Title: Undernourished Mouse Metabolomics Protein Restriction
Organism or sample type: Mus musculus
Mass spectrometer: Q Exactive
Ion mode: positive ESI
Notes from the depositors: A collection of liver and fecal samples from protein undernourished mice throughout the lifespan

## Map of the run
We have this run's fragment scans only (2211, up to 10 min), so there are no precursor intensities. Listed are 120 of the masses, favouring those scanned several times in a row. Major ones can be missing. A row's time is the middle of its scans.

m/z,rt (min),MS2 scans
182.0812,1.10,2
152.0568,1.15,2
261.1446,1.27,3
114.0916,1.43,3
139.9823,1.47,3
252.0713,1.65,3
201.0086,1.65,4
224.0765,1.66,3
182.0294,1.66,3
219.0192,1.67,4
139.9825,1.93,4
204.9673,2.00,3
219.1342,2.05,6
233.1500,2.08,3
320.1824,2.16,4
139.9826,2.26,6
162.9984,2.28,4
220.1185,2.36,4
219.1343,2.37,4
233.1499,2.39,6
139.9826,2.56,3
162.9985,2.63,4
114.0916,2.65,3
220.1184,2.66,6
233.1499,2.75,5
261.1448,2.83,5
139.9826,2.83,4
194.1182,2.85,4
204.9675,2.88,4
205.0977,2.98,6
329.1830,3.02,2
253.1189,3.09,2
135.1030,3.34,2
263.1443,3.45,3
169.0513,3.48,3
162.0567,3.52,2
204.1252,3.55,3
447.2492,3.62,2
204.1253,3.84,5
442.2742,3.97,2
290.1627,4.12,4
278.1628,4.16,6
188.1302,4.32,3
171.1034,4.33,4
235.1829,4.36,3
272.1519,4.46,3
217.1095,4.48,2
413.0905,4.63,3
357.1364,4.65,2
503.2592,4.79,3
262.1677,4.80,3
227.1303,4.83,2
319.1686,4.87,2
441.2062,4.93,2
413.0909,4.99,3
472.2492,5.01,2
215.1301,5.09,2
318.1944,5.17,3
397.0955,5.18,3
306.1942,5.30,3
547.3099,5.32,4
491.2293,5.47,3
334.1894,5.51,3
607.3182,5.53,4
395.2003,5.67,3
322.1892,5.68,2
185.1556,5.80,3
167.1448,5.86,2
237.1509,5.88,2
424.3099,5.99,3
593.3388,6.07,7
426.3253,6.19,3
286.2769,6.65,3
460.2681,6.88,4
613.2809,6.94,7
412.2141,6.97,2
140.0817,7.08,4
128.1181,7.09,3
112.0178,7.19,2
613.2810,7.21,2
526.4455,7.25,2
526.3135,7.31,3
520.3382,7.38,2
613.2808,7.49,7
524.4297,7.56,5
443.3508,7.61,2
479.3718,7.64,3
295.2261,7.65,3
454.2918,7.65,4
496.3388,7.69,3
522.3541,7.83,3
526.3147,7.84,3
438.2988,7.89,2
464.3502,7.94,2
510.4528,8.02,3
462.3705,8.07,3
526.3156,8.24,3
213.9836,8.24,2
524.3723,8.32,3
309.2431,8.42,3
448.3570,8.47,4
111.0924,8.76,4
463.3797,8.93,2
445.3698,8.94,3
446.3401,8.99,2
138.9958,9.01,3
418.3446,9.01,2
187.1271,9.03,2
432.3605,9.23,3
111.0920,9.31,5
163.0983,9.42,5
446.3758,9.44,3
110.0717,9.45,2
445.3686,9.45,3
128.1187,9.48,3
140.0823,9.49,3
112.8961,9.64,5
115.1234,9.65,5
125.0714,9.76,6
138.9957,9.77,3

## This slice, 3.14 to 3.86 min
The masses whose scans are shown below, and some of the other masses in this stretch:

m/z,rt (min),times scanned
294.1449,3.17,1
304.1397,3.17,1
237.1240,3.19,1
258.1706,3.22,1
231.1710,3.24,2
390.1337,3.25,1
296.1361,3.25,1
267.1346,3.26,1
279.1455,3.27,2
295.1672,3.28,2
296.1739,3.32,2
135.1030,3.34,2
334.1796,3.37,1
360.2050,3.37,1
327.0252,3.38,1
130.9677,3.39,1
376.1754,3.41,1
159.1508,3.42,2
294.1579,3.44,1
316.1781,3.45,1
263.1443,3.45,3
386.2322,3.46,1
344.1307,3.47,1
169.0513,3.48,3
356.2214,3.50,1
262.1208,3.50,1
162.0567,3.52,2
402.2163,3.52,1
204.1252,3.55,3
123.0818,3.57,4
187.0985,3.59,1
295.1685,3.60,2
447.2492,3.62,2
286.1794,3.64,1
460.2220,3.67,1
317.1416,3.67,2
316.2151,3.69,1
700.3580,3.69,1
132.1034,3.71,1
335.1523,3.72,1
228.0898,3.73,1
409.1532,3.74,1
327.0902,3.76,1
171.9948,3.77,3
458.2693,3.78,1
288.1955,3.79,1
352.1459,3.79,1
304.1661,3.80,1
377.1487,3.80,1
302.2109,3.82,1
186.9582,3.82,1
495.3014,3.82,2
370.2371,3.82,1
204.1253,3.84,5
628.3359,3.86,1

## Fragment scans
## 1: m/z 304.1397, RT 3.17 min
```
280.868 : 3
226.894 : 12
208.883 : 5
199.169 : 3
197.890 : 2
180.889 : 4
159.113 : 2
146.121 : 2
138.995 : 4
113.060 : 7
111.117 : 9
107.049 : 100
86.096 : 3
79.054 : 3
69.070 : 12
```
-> C13H22NO7+; most likely C13H18O7 as [M+NH4]+. No structure assigned.
Candidates for C13H18O7 [M+NH4]+, with the chance of each:
  Salicin, OCc1ccccc1OC1OC(CO)C(O)C(O)C1O (0.21)
  2-hydroxybenzyl beta-d-glucopyranoside, OCC1OC(OCc2ccccc2O)C(O)C(O)C1O (0.04)
  Gastrodin, OCc1ccc(OC2OC(CO)C(O)C(O)C2O)cc1 (0.04)
  not listed (0.71)
Peak assignments:
  69.070 C5H9+
  107.049 C7H7O+
  111.117 C8H15+
  113.060 C6H9O2+

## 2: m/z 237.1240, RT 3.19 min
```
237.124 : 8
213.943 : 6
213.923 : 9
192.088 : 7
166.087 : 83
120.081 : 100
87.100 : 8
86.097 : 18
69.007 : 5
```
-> C12H17N2O3+; most likely C12H16N2O3 as [M+H]+. No structure assigned. Class: Carboxylic acids and derivatives. This scan alone may not settle the call.
Candidates for C12H16N2O3 [M+H]+, with the chance of each:
  Ala-phe, CC(N)C(=O)NC(Cc1ccccc1)C(=O)O (0.28)
  not listed (0.72)
Peak assignments:
  69.007 C2HN2O+
  86.097 C5H12N+
  120.081 C8H10N+
  166.087 C9H12NO2+ loss of C3H5NO
  237.124 C12H17N2O3+ precursor

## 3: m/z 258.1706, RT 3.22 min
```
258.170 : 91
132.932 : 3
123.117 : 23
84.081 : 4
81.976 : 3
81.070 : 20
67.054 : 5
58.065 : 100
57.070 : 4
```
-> C13H24NO4+; most likely C13H23NO4 as [M+H]+. No structure assigned.
Candidates for C13H23NO4 [M+H]+, with the chance of each:
  4-oxo-4-(2,2,6,6-tetramethylpiperidin-4-yl)oxybutanoic acid, CC1(C)CC(OC(=O)CCC(=O)O)CC(C)(C)N1 (0.39)
  COC(=O)CC(=O)OC1CC(C)(C)NC(C)(C)C1 (0.07)
  not listed (0.54)
Peak assignments:
  57.070 C4H9+
  58.065 C3H8N+
  67.054 C5H7+
  81.070 C6H9+
  84.081 C5H10N+
  123.117 C9H15+
  258.170 C13H24NO4+ precursor

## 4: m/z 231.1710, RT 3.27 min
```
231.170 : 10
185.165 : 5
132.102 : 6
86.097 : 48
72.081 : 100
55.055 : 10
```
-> C11H23N2O3+; most likely C11H22N2O3 as [M+H]+. No structure assigned. Class: Carboxylic acids and derivatives.
Peak assignments:
  55.055 C4H7+
  72.081 C4H10N+
  86.097 C5H12N+
  132.102 C6H14NO2+ loss of C5H9NO
  185.165 C10H21N2O+ loss of CH2O2
  231.170 C11H23N2O3+ precursor

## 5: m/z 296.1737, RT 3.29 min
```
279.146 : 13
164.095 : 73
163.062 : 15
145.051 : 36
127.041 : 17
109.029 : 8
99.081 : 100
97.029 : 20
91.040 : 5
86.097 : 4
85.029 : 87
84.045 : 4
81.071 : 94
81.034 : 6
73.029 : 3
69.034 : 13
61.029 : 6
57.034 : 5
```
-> C12H26NO7+; most likely C12H22O7 as [M+NH4]+. No structure assigned.
Candidates for C12H22O7 [M+NH4]+, with the chance of each:
  OCC1OC(OC2CCCCC2O)C(O)C(O)C1O (in silico) (0.14)
  OCC1OC(OC2CCC(O)CC2)C(O)C(O)C1O (0.10)
  not listed (0.76)
Peak assignments:
  57.034 C3H5O+
  61.029 C2H5O2+
  69.034 C4H5O+
  81.034 C5H5O+
  81.071 C6H9+
  85.029 C4H5O2+
  91.040 C3H7O3+
  97.029 C5H5O2+
  99.081 C6H11O+
  109.029 C6H5O2+
  127.041 C6H7O3+
  145.051 C6H9O4+
  163.062 C6H11O5+
  279.146 C12H23O7+ loss of NH3

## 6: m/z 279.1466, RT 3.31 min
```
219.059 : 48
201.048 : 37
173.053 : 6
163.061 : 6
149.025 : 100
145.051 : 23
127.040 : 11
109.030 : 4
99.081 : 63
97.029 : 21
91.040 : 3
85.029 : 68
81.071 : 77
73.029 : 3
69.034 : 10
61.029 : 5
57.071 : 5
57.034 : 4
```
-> Comes out with scan 5, and together they fit one molecule, C12H22O7, as [M+NH4]+ there and [M+H]+ here. That would make the ion C12H23O7+.
Candidates for C12H22O7 [M+H]+, with the chance of each:
  OCC1OC(OC2CCC(O)CC2)C(O)C(O)C1O (0.14)
  OCC1OC(OC2CCCCC2O)C(O)C(O)C1O (in silico) (0.09)
  not listed (0.77)
Peak assignments:
  57.034 C3H5O+
  57.071 C4H9+
  61.029 C2H5O2+
  69.034 C4H5O+
  81.071 C6H9+
  85.029 C4H5O2+
  97.029 C5H5O2+
  99.081 C6H11O+
  109.030 C6H5O2+
  127.040 C6H7O3+
  145.051 C6H9O4+
  149.025 C8H5O3+
  163.061 C6H11O5+

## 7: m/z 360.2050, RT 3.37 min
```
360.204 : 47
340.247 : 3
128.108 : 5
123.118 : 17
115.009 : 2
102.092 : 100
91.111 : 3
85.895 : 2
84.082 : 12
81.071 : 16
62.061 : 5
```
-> C17H30NO7+; most likely C17H29NO7 as [M+H]+. No structure assigned.
Candidates for C17H29NO7 [M+H]+, with the chance of each:
  CC1(C)CC(OC(=O)CC(CC(=O)O)C(=O)O)CC(C)(C)N1CCO (in silico) (0.13)
  not listed (0.87)
Peak assignments:
  62.061 C2H8NO+
  81.071 C6H9+
  84.082 C5H10N+
  102.092 C5H12NO+
  123.118 C9H15+
  128.108 C7H14NO+
  360.204 C17H30NO7+ precursor

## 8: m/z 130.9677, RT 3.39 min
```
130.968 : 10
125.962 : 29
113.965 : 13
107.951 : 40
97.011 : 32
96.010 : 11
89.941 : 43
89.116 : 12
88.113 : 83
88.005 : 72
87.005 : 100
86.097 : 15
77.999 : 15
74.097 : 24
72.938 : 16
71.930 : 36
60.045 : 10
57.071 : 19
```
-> Likely iron adduct ion: FeC2H5NO2+. This scan alone may not settle the call.

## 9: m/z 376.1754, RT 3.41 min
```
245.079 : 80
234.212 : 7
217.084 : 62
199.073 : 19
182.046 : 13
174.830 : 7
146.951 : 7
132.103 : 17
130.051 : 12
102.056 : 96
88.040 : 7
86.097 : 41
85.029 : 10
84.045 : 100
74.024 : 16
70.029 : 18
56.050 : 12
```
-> C15H26N3O8+; most likely C15H25N3O8 as [M+H]+. No structure assigned.
Candidates for C15H25N3O8 [M+H]+, with the chance of each:
  Asp-Glu-Ile, CCC(C)C(NC(=O)C(CCC(=O)O)NC(=O)C(N)CC(=O)O)C(=O)O (0.09)
  Asp-Glu-Leu, CC(C)CC(NC(=O)C(CCC(=O)O)NC(=O)C(N)CC(=O)O)C(=O)O (0.08)
  not listed (0.83)
Peak assignments:
  56.050 C3H6N+
  70.029 C3H4NO+
  74.024 C2H4NO2+
  84.045 C4H6NO+
  85.029 C4H5O2+
  86.097 C5H12N+
  88.040 C3H6NO2+
  102.056 C4H8NO2+
  130.051 C5H8NO3+
  132.103 C6H14NO2+
  182.046 C8H8NO4+

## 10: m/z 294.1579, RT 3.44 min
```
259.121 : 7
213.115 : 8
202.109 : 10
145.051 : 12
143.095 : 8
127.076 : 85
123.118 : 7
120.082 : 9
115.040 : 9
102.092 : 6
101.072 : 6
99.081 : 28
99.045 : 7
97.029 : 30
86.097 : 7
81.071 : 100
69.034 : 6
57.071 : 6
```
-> Best ion formula, uncertain: C12H24NO7+. The call may need more than this one scan.
Peak assignments:
  57.071 C4H9+
  69.034 C4H5O+
  81.071 C6H9+
  86.097 C5H12N+
  97.029 C5H5O2+
  99.045 C5H7O2+
  99.081 C6H11O+
  102.092 C5H12NO+
  115.040 C5H7O3+
  120.082 C8H10N+
  123.118 C9H15+
  127.076 C7H11O2+
  145.051 C6H9O4+
  202.109 C9H16NO4+ loss of C3H8O3
  213.115 C11H17O4+
  259.121 C12H19O6+ loss of H2O + NH3

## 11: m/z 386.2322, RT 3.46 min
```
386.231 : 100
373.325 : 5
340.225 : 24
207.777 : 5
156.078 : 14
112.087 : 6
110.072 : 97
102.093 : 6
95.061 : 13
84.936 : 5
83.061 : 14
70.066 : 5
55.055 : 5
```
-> Best ion formula, uncertain: C18H32N3O6+. Class: Carboxylic acids and derivatives.
Peak assignments:
  55.055 C4H7+
  70.066 C4H8N+
  83.061 C4H7N2+
  95.061 C5H7N2+
  102.093 C5H12NO+
  110.072 C5H8N3+
  112.087 C5H10N3+
  156.078 C6H10N3O2+
  340.225 C17H30N3O4+ loss of CH2O2
  386.231 C18H32N3O6+ precursor

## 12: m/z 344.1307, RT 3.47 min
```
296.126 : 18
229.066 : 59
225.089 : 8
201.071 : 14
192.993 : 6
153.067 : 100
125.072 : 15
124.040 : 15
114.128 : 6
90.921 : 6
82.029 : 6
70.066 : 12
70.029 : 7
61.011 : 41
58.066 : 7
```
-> Neutral losses: CH4S to 296.126. Small ions: 114.128 C7H16N+, 82.029 C4H4NO+, 70.066 C4H8N+, 70.029 C3H4NO+, 58.066 C3H8N+. No confident formula. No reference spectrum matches.

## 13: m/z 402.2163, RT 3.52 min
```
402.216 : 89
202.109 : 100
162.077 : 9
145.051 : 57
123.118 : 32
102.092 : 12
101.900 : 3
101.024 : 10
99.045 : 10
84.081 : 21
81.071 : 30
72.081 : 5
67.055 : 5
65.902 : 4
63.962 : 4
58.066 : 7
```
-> C19H32NO8+; most likely C19H31NO8 as [M+H]+. No structure assigned. Class: Carboxylic acids and derivatives.
Candidates for C19H31NO8 [M+H]+, with the chance of each:
  CC1(C)CC(OC(=O)CCC(=O)O)CC(C)(C)N1CCOC(=O)CCC(=O)O (in silico) (0.21)
  not listed (0.79)
Peak assignments:
  58.066 C3H8N+
  67.055 C5H7+
  72.081 C4H10N+
  81.071 C6H9+
  84.081 C5H10N+
  99.045 C5H7O2+
  101.024 C4H5O3+
  102.092 C5H12NO+
  123.118 C9H15+
  145.051 C6H9O4+
  162.077 C6H12NO4+
  202.109 C9H16NO4+
  402.216 C19H32NO8+ precursor

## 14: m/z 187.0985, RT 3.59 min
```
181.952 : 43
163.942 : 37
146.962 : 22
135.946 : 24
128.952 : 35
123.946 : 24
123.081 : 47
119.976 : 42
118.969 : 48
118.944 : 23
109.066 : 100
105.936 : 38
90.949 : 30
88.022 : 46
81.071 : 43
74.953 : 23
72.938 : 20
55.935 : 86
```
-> Ion formula C9H15O4+; adduct and structure open. This scan alone may not settle the call. Much of the strong signal is not assigned to this ion.

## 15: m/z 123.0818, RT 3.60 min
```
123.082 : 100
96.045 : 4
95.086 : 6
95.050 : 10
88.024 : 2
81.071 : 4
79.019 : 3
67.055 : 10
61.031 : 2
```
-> Best ion formula, uncertain: C8H11O+. This scan alone may not settle the call.
Peak assignments:
  67.055 C5H7+ loss of C3H4O
  79.019 C5H3O+ loss of C3H8
  81.071 C6H9+ loss of C2H2O
  95.050 C6H7O+ loss of C2H4
  95.086 C7H11+ loss of CO
  123.082 C8H11O+ precursor

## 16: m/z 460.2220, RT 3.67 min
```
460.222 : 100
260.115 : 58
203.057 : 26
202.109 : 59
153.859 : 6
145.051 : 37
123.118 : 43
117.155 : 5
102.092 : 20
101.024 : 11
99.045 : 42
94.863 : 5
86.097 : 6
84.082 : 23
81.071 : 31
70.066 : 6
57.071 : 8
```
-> Small ions: 123.118 C9H15+, 86.097 C5H12N+, 84.082 C5H10N+, 81.071 C6H9+, 70.066 C4H8N+, 57.071 C4H9+. Often a marker: 84.082 (lysine or pipecolate immonium); isomers are possible. Tentative formulas, best first: C21H34NO10+, score 0.11. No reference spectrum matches.

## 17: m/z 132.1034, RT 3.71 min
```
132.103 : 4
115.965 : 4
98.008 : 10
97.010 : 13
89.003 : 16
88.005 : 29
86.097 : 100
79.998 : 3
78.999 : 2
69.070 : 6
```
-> C6H14NO2+; most likely C6H13NO2 as [M+H]+. No structure assigned. Class: Carboxylic acids and derivatives. This scan alone may not settle the call.
Candidates for C6H13NO2 [M+H]+, with the chance of each:
  Leucine, CC(C)CC(N)C(=O)O (0.11)
  Isoleucine, CCC(C)C(N)C(=O)O (0.05)
  Norleucine, CCCCC(N)C(=O)O (0.03)
  not listed (0.81)
Peak assignments:
  69.070 C5H9+ loss of CH5NO2
  86.097 C5H12N+ loss of CH2O2
  132.103 C6H14NO2+ precursor

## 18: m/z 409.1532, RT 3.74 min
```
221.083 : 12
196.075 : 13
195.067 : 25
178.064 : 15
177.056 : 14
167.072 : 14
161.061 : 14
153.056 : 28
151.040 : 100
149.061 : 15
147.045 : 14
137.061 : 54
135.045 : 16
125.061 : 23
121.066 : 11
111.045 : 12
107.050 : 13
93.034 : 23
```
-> C20H25O9+; most likely C20H24O9 as [M+H]+. No structure assigned.
Candidates for C20H24O9 [M+H]+, with the chance of each:
  COc1cc(C(=O)C(CO)Oc2ccc(C(O)C(O)CO)cc2OC)ccc1O (in silico) (0.14)
  not listed (0.86)
Peak assignments:
  93.034 C6H5O+
  107.050 C7H7O+
  111.045 C6H7O2+
  121.066 C8H9O+
  125.061 C7H9O2+
  135.045 C8H7O2+
  137.061 C8H9O2+
  147.045 C9H7O2+
  149.061 C9H9O2+
  151.040 C8H7O3+
  153.056 C8H9O3+
  161.061 C10H9O2+
  167.072 C9H11O3+
  177.056 C10H9O3+
  195.067 C10H11O4+
  221.083 C12H13O4+

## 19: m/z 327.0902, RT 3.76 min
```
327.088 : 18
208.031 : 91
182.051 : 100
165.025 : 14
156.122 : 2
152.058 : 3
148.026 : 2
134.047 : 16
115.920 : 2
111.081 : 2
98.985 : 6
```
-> [M+H]+ of C11H14N6O4S; best candidate, uncertain: CSc1nc(NC(=O)NC(C(=O)O)C(C)O)c2[nH]cnc2n1.
Candidates for C11H14N6O4S [M+H]+, with the chance of each:
  CSc1nc(NC(=O)NC(C(=O)O)C(C)O)c2[nH]cnc2n1 (0.70)
  not listed (0.30)
Peak assignments:
  134.047 C5H4N5+
  327.088 C11H15N6O4S+ precursor

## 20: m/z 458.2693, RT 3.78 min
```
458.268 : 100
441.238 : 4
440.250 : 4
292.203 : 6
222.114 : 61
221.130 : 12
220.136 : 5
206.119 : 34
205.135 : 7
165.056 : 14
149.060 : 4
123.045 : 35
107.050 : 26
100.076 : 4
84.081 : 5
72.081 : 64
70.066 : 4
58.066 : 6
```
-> C25H36N3O5+; most likely C25H35N3O5 as [M+H]+. No structure assigned. Class: Phenols.
Candidates for C25H35N3O5 [M+H]+, with the chance of each:
  NCCCCN(CCCNC(=O)CCc1ccc(O)cc1)C(=O)CCc1ccc(O)c(O)c1 (in silico) (0.10)
  NCCCCN(CCCNC(=O)CCc1ccc(O)c(O)c1)C(=O)CCc1ccc(O)cc1 (in silico) (0.06)
  not listed (0.84)
Peak assignments:
  58.066 C3H8N+
  70.066 C4H8N+
  72.081 C4H10N+
  84.081 C5H10N+
  100.076 C5H10NO+
  107.050 C7H7O+
  123.045 C7H7O2+
  149.060 C9H9O2+
  165.056 C9H9O3+
  205.135 C12H17N2O+
  206.119 C12H16NO2+
  220.136 C13H18NO2+
  222.114 C12H16NO3+
  441.238 C25H33N2O5+ loss of NH3
  458.268 C25H36N3O5+ precursor

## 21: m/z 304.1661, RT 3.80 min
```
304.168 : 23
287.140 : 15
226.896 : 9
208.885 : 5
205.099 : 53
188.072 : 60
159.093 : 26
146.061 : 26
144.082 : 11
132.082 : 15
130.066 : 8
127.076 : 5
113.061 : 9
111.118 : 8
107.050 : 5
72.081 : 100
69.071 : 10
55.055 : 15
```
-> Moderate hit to Val-trp, CC(C)C(N)C(=O)NC(Cc1c[nH]c2ccccc12)C(=O)O; C16H21N3O3 as [M+H]+. The formula is firmer than the structure. Compound class: Organic acids and derivatives > Carboxylic acids and derivatives.
Peak assignments:
  55.055 C4H7+
  69.071 C5H9+
  72.081 C4H10N+
  130.066 C9H8N+
  132.082 C9H10N+
  144.082 C10H10N+
  146.061 C9H8NO+
  159.093 C10H11N2+
  188.072 C11H10NO2+
  205.099 C11H13N2O2+ loss of C5H9NO
  287.140 C16H19N2O3+ loss of NH3
  304.168 C16H22N3O3+ precursor

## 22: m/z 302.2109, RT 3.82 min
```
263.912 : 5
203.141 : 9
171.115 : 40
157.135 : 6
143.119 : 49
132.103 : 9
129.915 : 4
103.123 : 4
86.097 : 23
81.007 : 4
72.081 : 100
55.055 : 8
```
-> C14H28N3O4+; most likely C14H27N3O4 as [M+H]+. No structure assigned.
Candidates for C14H27N3O4 [M+H]+, with the chance of each:
  Ala-Val-Ile, CCC(C)C(NC(=O)C(NC(=O)C(C)N)C(C)C)C(=O)O (0.17)
  Ala-Val-Leu, CC(C)CC(NC(=O)C(NC(=O)C(C)N)C(C)C)C(=O)O (0.12)
  not listed (0.71)
Peak assignments:
  55.055 C4H7+
  72.081 C4H10N+
  86.097 C5H12N+
  132.103 C6H14NO2+
  143.119 C7H15N2O+
  157.135 C8H17N2O+
  171.115 C8H15N2O2+
  203.141 C9H19N2O3+ loss of C5H9NO

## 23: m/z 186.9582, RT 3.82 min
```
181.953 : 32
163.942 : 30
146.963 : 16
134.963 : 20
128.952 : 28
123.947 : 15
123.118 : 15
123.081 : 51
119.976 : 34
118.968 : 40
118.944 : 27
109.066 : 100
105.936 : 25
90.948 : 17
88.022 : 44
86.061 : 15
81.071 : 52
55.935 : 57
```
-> Reads as inorganic or metal-containing ion.

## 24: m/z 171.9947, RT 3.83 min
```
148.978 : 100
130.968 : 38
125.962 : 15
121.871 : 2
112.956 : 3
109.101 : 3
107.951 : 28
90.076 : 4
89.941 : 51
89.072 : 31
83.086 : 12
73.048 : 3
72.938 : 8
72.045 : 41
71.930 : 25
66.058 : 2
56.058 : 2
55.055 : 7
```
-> Reads as inorganic or metal-containing ion.

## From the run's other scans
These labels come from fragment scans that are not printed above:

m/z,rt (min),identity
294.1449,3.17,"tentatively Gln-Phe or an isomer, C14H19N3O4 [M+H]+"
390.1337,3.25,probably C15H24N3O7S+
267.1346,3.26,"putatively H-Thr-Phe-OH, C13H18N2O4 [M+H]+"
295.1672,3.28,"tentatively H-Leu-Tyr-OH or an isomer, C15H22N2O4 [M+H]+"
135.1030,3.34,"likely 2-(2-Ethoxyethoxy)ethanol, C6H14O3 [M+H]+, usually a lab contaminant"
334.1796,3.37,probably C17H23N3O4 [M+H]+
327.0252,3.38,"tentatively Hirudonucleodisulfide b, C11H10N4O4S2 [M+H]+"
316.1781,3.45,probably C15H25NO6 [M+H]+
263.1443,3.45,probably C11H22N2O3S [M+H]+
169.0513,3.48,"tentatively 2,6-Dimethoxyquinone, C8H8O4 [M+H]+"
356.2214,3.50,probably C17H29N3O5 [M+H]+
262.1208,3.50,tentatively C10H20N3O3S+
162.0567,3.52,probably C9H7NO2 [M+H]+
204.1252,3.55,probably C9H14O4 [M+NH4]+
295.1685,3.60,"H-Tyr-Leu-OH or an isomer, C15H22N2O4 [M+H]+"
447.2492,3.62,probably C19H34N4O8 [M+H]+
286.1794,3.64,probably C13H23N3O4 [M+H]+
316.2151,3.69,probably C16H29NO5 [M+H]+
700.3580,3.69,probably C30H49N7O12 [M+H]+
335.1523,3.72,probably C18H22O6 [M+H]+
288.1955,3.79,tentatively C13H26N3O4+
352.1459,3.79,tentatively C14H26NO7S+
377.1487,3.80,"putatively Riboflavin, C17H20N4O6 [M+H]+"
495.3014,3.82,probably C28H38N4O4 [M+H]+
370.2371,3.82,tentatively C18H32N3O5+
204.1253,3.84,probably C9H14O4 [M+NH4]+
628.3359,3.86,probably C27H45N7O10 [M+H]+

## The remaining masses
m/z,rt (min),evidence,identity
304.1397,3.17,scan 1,probably C13H18O7 [M+NH4]+
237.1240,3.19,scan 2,probably C12H16N2O3 [M+H]+
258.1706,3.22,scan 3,probably C13H23NO4 [M+H]+
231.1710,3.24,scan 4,probably C11H22N2O3 [M+H]+
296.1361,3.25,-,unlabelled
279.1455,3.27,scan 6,probably C12H22O7 [M+H]+
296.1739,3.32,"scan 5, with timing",probably [M+NH4]+ of the molecule that gives 279.1455 (C12H22O7)
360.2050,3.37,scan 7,probably C17H29NO7 [M+H]+
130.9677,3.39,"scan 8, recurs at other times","probably an iron adduct ion (perhaps background, or a peak's tail)"
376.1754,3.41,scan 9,probably C15H25N3O8 [M+H]+
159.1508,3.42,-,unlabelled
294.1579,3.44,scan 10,tentatively C12H24NO7+
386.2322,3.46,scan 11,tentatively C18H32N3O6+
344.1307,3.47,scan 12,unlabelled
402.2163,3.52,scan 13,probably C19H31NO8 [M+H]+
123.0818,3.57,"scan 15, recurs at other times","tentatively C8H11O+ (perhaps background, or a peak's tail)"
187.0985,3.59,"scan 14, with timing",probably [M+H]+ of the molecule that gives 204.1252 (C9H14O4)
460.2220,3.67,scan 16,unlabelled
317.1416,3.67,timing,probably [M+H-H2O]+ of the molecule that gives 335.1523 (C18H22O6)
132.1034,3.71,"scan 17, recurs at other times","probably C6H13NO2 [M+H]+ (perhaps background, or a peak's tail)"
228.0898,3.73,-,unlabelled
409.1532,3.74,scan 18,probably C20H24O9 [M+H]+
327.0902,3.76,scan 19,"tentatively CSc1nc(NC(=O)NC(C(=O)O)C(C)O)c2[nH]cnc2n1, C11H14N6O4S [M+H]+"
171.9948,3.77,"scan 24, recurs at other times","probably an inorganic or metal-containing ion (perhaps background, or a peak's tail)"
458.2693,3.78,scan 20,probably C25H35N3O5 [M+H]+
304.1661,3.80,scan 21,"tentatively Val-trp or an isomer, C16H21N3O3 [M+H]+"
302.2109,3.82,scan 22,probably C14H27N3O4 [M+H]+
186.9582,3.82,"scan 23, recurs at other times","probably an inorganic or metal-containing ion (perhaps background, or a peak's tail)"

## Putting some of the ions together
- At 3.27 min, 2 masses probably come from one molecule, C12H22O7: 279.1455 [M+H]+ and 296.1739 [M+NH4]+.
- At 3.55 min, 2 masses probably come from one molecule, C9H14O4: 204.1252 [M+NH4]+ and 187.0985 [M+H]+.
- At 3.72 min, 2 masses probably come from one molecule, C18H22O6: 335.1523 [M+H]+ and 317.1416 [M+H-H2O]+.